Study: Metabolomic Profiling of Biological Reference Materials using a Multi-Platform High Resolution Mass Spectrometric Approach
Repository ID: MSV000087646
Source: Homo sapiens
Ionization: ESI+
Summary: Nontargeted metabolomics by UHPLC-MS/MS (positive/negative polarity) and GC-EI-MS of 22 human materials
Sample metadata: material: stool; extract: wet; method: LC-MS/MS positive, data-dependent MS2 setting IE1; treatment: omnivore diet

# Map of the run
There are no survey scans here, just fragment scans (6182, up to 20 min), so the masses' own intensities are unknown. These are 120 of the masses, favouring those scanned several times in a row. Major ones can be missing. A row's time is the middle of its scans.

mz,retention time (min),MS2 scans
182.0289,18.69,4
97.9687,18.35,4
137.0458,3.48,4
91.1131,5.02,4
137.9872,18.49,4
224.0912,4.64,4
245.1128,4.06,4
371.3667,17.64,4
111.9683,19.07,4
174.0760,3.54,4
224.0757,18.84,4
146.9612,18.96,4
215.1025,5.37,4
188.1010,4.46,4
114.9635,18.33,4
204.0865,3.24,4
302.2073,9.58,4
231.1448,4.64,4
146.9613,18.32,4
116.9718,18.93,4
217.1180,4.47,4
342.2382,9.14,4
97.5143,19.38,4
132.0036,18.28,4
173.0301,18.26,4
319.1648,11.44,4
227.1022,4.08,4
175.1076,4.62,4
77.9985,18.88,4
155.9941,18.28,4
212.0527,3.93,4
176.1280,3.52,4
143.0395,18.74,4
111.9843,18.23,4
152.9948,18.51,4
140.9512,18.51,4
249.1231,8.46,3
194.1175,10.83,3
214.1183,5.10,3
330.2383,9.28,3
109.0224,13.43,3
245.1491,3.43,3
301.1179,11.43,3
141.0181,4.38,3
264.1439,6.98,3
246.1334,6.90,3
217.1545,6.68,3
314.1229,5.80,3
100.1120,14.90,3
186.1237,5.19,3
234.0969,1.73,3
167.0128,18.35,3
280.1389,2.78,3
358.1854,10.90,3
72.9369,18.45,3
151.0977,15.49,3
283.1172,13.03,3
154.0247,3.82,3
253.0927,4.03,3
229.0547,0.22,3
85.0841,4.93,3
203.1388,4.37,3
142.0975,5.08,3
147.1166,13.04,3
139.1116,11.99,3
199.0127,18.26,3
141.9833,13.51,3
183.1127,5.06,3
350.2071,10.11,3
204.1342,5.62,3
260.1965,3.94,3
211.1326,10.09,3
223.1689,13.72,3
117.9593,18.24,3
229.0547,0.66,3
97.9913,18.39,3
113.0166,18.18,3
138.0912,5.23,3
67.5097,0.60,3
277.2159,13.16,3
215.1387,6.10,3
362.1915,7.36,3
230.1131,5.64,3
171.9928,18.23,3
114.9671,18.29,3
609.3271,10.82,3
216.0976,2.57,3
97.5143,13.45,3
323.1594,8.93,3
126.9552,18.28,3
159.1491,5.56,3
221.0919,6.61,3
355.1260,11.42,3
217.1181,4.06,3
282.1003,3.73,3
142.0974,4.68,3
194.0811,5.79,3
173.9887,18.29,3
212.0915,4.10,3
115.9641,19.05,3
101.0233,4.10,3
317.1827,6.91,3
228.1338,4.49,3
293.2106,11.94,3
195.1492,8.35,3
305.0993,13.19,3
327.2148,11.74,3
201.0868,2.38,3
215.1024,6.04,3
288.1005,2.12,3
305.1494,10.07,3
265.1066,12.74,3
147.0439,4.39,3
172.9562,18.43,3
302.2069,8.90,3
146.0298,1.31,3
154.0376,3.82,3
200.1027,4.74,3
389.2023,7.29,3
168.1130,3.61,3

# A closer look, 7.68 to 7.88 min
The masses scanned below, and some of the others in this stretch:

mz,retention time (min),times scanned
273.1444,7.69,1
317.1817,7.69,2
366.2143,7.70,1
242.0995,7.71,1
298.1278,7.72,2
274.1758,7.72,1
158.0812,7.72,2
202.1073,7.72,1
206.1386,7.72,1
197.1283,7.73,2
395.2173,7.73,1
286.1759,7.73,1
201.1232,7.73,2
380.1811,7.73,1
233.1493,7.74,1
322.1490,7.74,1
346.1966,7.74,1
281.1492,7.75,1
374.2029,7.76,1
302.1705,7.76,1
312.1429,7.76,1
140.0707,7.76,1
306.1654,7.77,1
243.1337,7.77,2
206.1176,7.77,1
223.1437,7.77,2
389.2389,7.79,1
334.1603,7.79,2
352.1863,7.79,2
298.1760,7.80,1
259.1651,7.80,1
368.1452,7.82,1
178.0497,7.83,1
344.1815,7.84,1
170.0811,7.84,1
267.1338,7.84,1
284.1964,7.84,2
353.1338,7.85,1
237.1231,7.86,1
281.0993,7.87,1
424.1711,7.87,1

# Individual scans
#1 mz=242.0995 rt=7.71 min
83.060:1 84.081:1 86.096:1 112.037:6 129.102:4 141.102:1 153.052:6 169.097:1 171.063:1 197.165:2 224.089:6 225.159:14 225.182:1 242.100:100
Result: Composition C9H17NNaO5+; not identified further.

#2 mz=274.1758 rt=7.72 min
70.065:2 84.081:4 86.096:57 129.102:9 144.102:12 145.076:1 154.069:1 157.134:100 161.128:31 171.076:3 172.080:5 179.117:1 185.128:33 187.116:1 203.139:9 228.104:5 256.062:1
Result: Ion C12H24N3O4+, likely [M+H]+ of C12H23N3O4; structure open. (p = 0.95).
Chance of each structure for C12H23N3O4 [M+H]+:
  0.13 Ile-Ala-Ala, CCC(C)C(N)C(=O)NC(C)C(=O)NC(C)C(=O)O
  0.07 Leu-Ala-Ala, CC(C)CC(N)C(=O)NC(C)C(=O)NC(C)C(=O)O
  0.05 Ala-Ile-Ala, CCC(C)C(NC(=O)C(C)N)C(=O)NC(C)C(=O)O
  0.03 Ala-Leu-Ala, CC(C)CC(NC(=O)C(C)N)C(=O)NC(C)C(=O)O
  0.72 other
Fragment ions:
  203.139: C9H19N2O3+ (loss of C3H5NO)
  185.128: C9H17N2O2+ (loss of C3H7NO2)
  161.128: C7H17N2O2+
  157.134: C8H17N2O+
  144.102: C7H14NO2+
  129.102: C6H13N2O+
  86.096: C5H12N+

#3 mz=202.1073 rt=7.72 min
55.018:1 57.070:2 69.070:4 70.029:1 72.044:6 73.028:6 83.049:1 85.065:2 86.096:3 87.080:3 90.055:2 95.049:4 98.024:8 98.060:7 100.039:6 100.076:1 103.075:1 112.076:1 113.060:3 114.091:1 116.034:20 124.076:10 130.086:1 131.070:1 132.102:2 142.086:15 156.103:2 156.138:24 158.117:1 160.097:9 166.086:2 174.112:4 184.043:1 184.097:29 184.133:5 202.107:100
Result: pantothenic acid, C9H17NO5, [M+H-H2O]+, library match (level 2). SMILES CC(C)(CO)C(O)C(=O)NCCC(=O)O Regioisomers cannot be ruled out by MS2.
Fragment ions:
  202.107: C9H16NO4+ precursor
  184.097: C9H14NO3+ (loss of H2O)
  174.112: C8H16NO3+ (loss of CO)
  166.086: C9H12NO2+ (loss of 2 H2O)
  160.097: C7H14NO3+ (loss of C2H2O)
  156.103: C8H14NO2+ (loss of CH2O2)
  142.086: C7H12NO2+ (loss of C2H4O2)
  132.102: C6H14NO2+ (loss of C3H2O2)
  131.070: C6H11O3+ (piece *C(=O)C(O)C(C)(C)CO)
  130.086: C6H12NO2+ (loss of C3H4O2)
  124.076: C7H10NO+ (loss of C2H6O3)
  116.034: C4H6NO3+ (piece *C(=O)NCCC(=O)O)
  113.060: C6H9O2+ (loss of C3H7NO2)
  112.076: C6H10NO+ (loss of C3H6O3)
  103.075: C5H11O2+ (piece *C(O)C(C)(C)CO)
  100.039: C4H6NO2+
  98.024: C4H4NO2+
  95.049: C6H7O+
  90.055: C3H8NO2+
  87.080: C5H11O+
  86.096: C5H12N+
  85.065: C5H9O+
  83.049: C5H7O+
  73.028: C3H5O2+
  72.044: C3H6NO+
  70.029: C3H4NO+
  69.070: C5H9+
  57.070: C4H9+
  55.018: C3H3O+

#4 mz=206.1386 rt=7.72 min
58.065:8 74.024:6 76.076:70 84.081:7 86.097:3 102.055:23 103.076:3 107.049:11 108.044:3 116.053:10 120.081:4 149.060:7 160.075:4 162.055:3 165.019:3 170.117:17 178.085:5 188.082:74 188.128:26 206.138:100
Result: Likely Dexpanthenol, CC(C)(CO)C(O)C(=O)NCCCO (C9H19NO4, [M+H]+). (p = 0.82).
Chance of each structure for C9H19NO4 [M+H]+:
  0.82 Dexpanthenol, CC(C)(CO)C(O)C(=O)NCCCO
  0.18 other
Fragment ions:
  206.138: C9H20NO4+ precursor
  188.128: C9H18NO3+ (loss of H2O)
  170.117: C9H16NO2+ (loss of 2 H2O)
  120.081: C8H10N+
  108.044: C6H6NO+
  107.049: C7H7O+
  102.055: C4H8NO2+ (piece *C(=O)NCCCO)
  84.081: C5H10N+
  76.076: C3H10NO+
  74.024: C2H4NO2+
  58.065: C3H8N+

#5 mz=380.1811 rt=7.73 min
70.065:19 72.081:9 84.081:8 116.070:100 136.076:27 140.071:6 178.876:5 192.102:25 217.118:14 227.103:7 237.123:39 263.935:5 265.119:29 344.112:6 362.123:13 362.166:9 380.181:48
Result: Ion C18H26N3O6+, likely [M+H]+ of C18H25N3O6; structure open. (p = 0.92).
Chance of each structure for C18H25N3O6 [M+H]+:
  0.17 Thr-Tyr-Pro, CC(O)C(N)C(=O)NC(Cc1ccc(O)cc1)C(=O)N1CCCC1C(=O)O
  0.07 Tyr-Thr-Pro, CC(O)C(NC(=O)C(N)Cc1ccc(O)cc1)C(=O)N1CCCC1C(=O)O
  0.76 other
Fragment ions:
  380.181: C18H26N3O6+ precursor
  265.119: C13H17N2O4+
  237.123: C12H17N2O3+
  227.103: C10H15N2O4+
  217.118: C9H17N2O4+
  192.102: C11H14NO2+
  140.071: C7H10NO2+
  136.076: C8H10NO+
  116.070: C5H10NO2+
  84.081: C5H10N+
  72.081: C4H10N+
  70.065: C4H8N+

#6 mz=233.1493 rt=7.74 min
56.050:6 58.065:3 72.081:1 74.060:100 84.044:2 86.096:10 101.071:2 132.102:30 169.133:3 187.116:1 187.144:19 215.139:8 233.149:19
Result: Ion C10H21N2O4+, likely [M+H]+ of C10H20N2O4; structure open. (p = 0.99). Class: Carboxylic acids and derivatives.
Fragment ions:
  233.149: C10H21N2O4+ precursor
  215.139: C10H19N2O3+ (loss of H2O)
  187.144: C9H19N2O2+ (loss of CH2O2)
  132.102: C6H14NO2+
  86.096: C5H12N+
  74.060: C3H8NO+
  56.050: C3H6N+

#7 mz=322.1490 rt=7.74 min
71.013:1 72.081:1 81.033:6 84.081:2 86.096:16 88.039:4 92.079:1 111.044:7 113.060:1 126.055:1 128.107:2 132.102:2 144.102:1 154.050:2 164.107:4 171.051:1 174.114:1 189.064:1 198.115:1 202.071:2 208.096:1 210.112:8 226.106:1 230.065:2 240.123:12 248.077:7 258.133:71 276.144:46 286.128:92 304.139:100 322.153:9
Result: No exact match. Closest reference: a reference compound, CC(C)CC(NC(C=O)C(O)C(O)C(O)CO)C(=O)O ([M+H]+ 294.1547), shifted by +27.9949 (+CO). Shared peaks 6, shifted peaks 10. Ion C13H24NO8+, neutral C13H23NO8. The scaffold is a hypothesis.
Fragment ions:
  322.153: C13H24NO8+ precursor
  304.139: C13H22NO7+ (loss of H2O)
  286.128: C13H20NO6+ (loss of 2 H2O)
  276.144: C12H22NO6+ (loss of CH2O2)
  258.133: C12H20NO5+ (loss of CH2O2 + H2O)
  248.077: C9H14NO7+ (loss of C4H10O)
  240.123: C12H18NO4+
  210.112: C11H16NO3+
  202.071: C8H12NO5+
  164.107: C10H14NO+
  132.102: C6H14NO2+
  128.107: C7H14NO+
  86.096: C5H12N+

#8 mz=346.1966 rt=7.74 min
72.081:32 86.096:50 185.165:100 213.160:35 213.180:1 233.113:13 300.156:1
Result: Ion C15H28N3O6+, likely [M+H]+ of C15H27N3O6; structure open. (p = 0.98).
Fragment ions:
  233.113: C9H17N2O5+
  213.160: C11H21N2O2+
  185.165: C10H21N2O+
  86.096: C5H12N+
  72.081: C4H10N+

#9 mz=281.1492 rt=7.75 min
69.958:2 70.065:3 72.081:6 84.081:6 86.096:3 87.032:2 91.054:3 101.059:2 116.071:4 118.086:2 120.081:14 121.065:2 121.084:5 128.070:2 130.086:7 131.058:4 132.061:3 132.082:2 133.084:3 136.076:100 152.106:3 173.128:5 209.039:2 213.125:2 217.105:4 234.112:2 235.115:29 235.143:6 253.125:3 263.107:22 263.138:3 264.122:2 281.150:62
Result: [M+H]+ of C14H20N2O4; probably Tyrosyl-Valine, CC(C)C(NC(=O)C(N)Cc1ccc(O)cc1)C(=O)O or a near isomer. This scan alone may not settle the call. (p = 0.72).
Chance of each structure for C14H20N2O4 [M+H]+:
  0.26 Tyrosyl-Valine, CC(C)C(NC(=O)C(N)Cc1ccc(O)cc1)C(=O)O
  0.74 other
Fragment ions:
  281.150: C14H21N2O4+ precursor
  173.128: C8H17N2O2+
  136.076: C8H10NO+
  130.086: C6H12NO2+
  120.081: C8H10N+
  84.081: C5H10N+
  72.081: C4H10N+

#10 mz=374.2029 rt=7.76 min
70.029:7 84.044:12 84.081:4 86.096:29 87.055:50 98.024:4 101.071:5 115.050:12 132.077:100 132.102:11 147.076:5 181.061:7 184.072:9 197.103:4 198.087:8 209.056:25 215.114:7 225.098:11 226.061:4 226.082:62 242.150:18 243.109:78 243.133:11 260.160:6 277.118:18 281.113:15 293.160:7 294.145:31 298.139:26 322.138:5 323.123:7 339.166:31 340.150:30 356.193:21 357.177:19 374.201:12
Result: Tentatively Asn-Gln-Ile, CCC(C)C(NC(=O)C(CCC(N)=O)NC(=O)C(N)CC(N)=O)C(=O)O or a related isomer (C15H27N5O6, [M+H]+). (p = 0.51).
Chance of each structure for C15H27N5O6 [M+H]+:
  0.20 Asn-Gln-Ile, CCC(C)C(NC(=O)C(CCC(N)=O)NC(=O)C(N)CC(N)=O)C(=O)O
  0.11 Asn-Gln-Leu, CC(C)CC(NC(=O)C(CCC(N)=O)NC(=O)C(N)CC(N)=O)C(=O)O
  0.69 other
Fragment ions:
  374.201: C15H28N5O6+ precursor
  357.177: C15H25N4O6+ (loss of NH3)
  356.193: C15H26N5O5+ (loss of H2O)
  339.166: C15H23N4O5+ (loss of H2O + NH3)
  298.139: C13H20N3O5+ (loss of C2H8N2O)
  294.145: C14H20N3O4+
  293.160: C14H21N4O3+
  281.113: C13H17N2O5+
  277.118: C14H17N2O4+
  260.160: C11H22N3O4+
  243.133: C11H19N2O4+
  243.109: C9H15N4O4+
  242.150: C11H20N3O3+
  226.082: C9H12N3O4+
  225.098: C9H13N4O3+
  215.114: C8H15N4O3+
  198.087: C8H12N3O3+
  197.103: C8H13N4O2+
  184.072: C7H10N3O3+
  181.061: C8H9N2O3+
  147.076: C5H11N2O3+
  132.102: C6H14NO2+
  132.077: C4H10N3O2+
  115.050: C4H7N2O2+
  101.071: C4H9N2O+
  98.024: C4H4NO2+
  87.055: C3H7N2O+
  86.096: C5H12N+
  84.081: C5H10N+
  84.044: C4H6NO+
  70.029: C3H4NO+

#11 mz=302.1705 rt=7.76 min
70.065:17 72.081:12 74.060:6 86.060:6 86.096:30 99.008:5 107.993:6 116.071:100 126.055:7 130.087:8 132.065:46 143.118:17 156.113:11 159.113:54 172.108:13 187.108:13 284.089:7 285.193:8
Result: Tentatively Ser-Val-Pro, CC(C)C(NC(=O)C(N)CO)C(=O)N1CCCC1C(=O)O or a related isomer (C13H23N3O5, [M+H]+). (p = 0.63).
Fragment ions:
  187.108: C8H15N2O3+
  172.108: C7H14N3O2+
  159.113: C7H15N2O2+
  156.113: C7H14N3O+
  143.118: C7H15N2O+
  132.065: C5H10NO3+
  130.087: C6H12NO2+
  126.055: C6H8NO2+
  116.071: C5H10NO2+
  107.993: CH2NO5+
  99.008: C4H3O3+
  86.096: C5H12N+
  86.060: C4H8NO+
  74.060: C3H8NO+
  72.081: C4H10N+
  70.065: C4H8N+

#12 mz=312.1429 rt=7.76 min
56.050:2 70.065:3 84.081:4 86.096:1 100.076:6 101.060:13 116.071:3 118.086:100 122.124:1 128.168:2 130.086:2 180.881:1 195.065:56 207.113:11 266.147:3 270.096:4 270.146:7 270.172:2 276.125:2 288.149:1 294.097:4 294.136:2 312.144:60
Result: Tentative composition C15H22NO6+. (p = 0.66).
Fragment ions:
  312.144: C15H22NO6+ precursor
  195.065: C10H11O4+
  118.086: C5H12NO2+
  101.060: C5H9O2+
  100.076: C5H10NO+
  84.081: C5H10N+

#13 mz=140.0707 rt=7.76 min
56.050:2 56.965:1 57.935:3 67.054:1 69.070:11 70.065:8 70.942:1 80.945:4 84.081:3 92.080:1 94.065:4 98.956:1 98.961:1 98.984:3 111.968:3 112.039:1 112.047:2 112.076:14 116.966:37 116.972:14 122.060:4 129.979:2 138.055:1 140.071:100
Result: Tentative composition C7H10NO2+.

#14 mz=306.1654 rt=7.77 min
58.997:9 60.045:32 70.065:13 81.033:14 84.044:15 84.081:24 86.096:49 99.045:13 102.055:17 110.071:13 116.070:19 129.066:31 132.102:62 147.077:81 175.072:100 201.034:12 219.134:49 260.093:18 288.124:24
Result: Ion C12H24N3O6+, likely [M+H]+ of C12H23N3O6; structure open. (p = 0.95).
Chance of each structure for C12H23N3O6 [M+H]+:
  0.49 Ser-Ser-Leu, CC(C)CC(NC(=O)C(CO)NC(=O)C(N)CO)C(=O)O
  0.10 Ser-Ser-Ile, CCC(C)C(NC(=O)C(CO)NC(=O)C(N)CO)C(=O)O
  0.41 other
Fragment ions:
  219.134: C9H19N2O4+ (loss of C3H5NO2)
  175.072: C6H11N2O4+
  147.077: C5H11N2O3+
  132.102: C6H14NO2+
  129.066: C5H9N2O2+
  116.070: C5H10NO2+
  110.071: C5H8N3+
  102.055: C4H8NO2+
  99.045: C5H7O2+
  86.096: C5H12N+
  84.081: C5H10N+
  84.044: C4H6NO+
  81.033: C5H5O+
  70.065: C4H8N+
  60.045: C2H6NO+

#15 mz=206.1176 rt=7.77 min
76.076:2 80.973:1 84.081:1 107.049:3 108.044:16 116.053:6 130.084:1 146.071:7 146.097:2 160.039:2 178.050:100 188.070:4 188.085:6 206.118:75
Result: Tentative composition C12H16NO2+. This ion alone may not settle the call.

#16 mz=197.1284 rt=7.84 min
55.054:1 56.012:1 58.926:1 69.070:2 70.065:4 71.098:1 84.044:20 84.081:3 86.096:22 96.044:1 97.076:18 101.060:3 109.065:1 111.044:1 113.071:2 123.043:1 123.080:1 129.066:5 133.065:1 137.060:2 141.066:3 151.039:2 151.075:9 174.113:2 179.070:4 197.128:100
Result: Composition C10H17N2O2+; not identified further. Possibly formed in the source. (p = 1.00).
Fragment ions:
  197.128: C10H17N2O2+ precursor
  151.075: C9H11O2+ (loss of CH6N2)
  141.066: C6H9N2O2+ (loss of C4H8)
  137.060: C8H9O2+ (loss of C2H8N2)
  133.065: C9H9O+
  129.066: C5H9N2O2+ (loss of C5H8)
  123.080: C8H11O+ (loss of C2H6N2O)
  123.043: C7H7O2+ (loss of C3H10N2)
  113.071: C5H9N2O+ (loss of C5H8O)
  111.044: C6H7O2+ (loss of C4H10N2)
  109.065: C7H9O+ (loss of C3H8N2O)
  101.060: C5H9O2+ (loss of C5H8N2)
  97.076: C5H9N2+
  96.044: C5H6NO+
  86.096: C5H12N+
  84.081: C5H10N+
  84.044: C4H6NO+
  70.065: C4H8N+
  69.070: C5H9+
  55.054: C4H7+

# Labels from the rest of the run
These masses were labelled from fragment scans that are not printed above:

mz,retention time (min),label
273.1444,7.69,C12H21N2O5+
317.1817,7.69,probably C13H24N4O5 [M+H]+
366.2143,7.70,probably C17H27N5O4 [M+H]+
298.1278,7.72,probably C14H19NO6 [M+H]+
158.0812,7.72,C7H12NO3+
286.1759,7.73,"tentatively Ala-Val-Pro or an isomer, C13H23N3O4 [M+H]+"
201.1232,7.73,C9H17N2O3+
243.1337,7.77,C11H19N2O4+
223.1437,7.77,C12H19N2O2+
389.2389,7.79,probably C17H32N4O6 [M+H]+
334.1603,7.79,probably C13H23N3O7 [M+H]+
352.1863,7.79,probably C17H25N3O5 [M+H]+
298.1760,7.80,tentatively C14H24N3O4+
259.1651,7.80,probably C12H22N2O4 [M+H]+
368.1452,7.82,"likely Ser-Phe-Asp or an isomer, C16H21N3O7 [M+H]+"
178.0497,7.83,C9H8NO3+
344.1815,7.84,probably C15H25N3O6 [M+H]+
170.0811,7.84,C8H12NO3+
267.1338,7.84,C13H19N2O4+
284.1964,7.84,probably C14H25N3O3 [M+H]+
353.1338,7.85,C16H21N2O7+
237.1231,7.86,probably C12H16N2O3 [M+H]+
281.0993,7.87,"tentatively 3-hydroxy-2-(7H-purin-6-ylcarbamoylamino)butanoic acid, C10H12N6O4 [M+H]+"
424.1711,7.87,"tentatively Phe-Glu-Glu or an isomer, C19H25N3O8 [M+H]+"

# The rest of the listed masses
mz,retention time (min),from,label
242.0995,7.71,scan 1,probably C9H17NNaO5+
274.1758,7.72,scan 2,probably C12H23N3O4 [M+H]+
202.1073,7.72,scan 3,"putatively pantothenic acid, C9H17NO5 [M+H-H2O]+"
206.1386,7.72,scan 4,"likely Dexpanthenol, C9H19NO4 [M+H]+"
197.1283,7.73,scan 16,C10H17N2O2+
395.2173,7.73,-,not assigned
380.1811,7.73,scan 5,probably C18H25N3O6 [M+H]+
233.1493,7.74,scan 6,probably C10H20N2O4 [M+H]+
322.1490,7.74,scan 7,probably C13H23NO8 [M+H]+
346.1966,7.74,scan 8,probably C15H27N3O6 [M+H]+
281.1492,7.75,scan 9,"likely Tyrosyl-Valine or an isomer, C14H20N2O4 [M+H]+"
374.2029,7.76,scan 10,"tentatively Asn-Gln-Ile or an isomer, C15H27N5O6 [M+H]+"
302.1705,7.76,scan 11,"tentatively Ser-Val-Pro or an isomer, C13H23N3O5 [M+H]+"
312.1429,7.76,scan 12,tentatively C15H22NO6+
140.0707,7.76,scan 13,tentatively C7H10NO2+
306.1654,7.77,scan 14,probably C12H23N3O6 [M+H]+
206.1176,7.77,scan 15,tentatively C12H16NO2+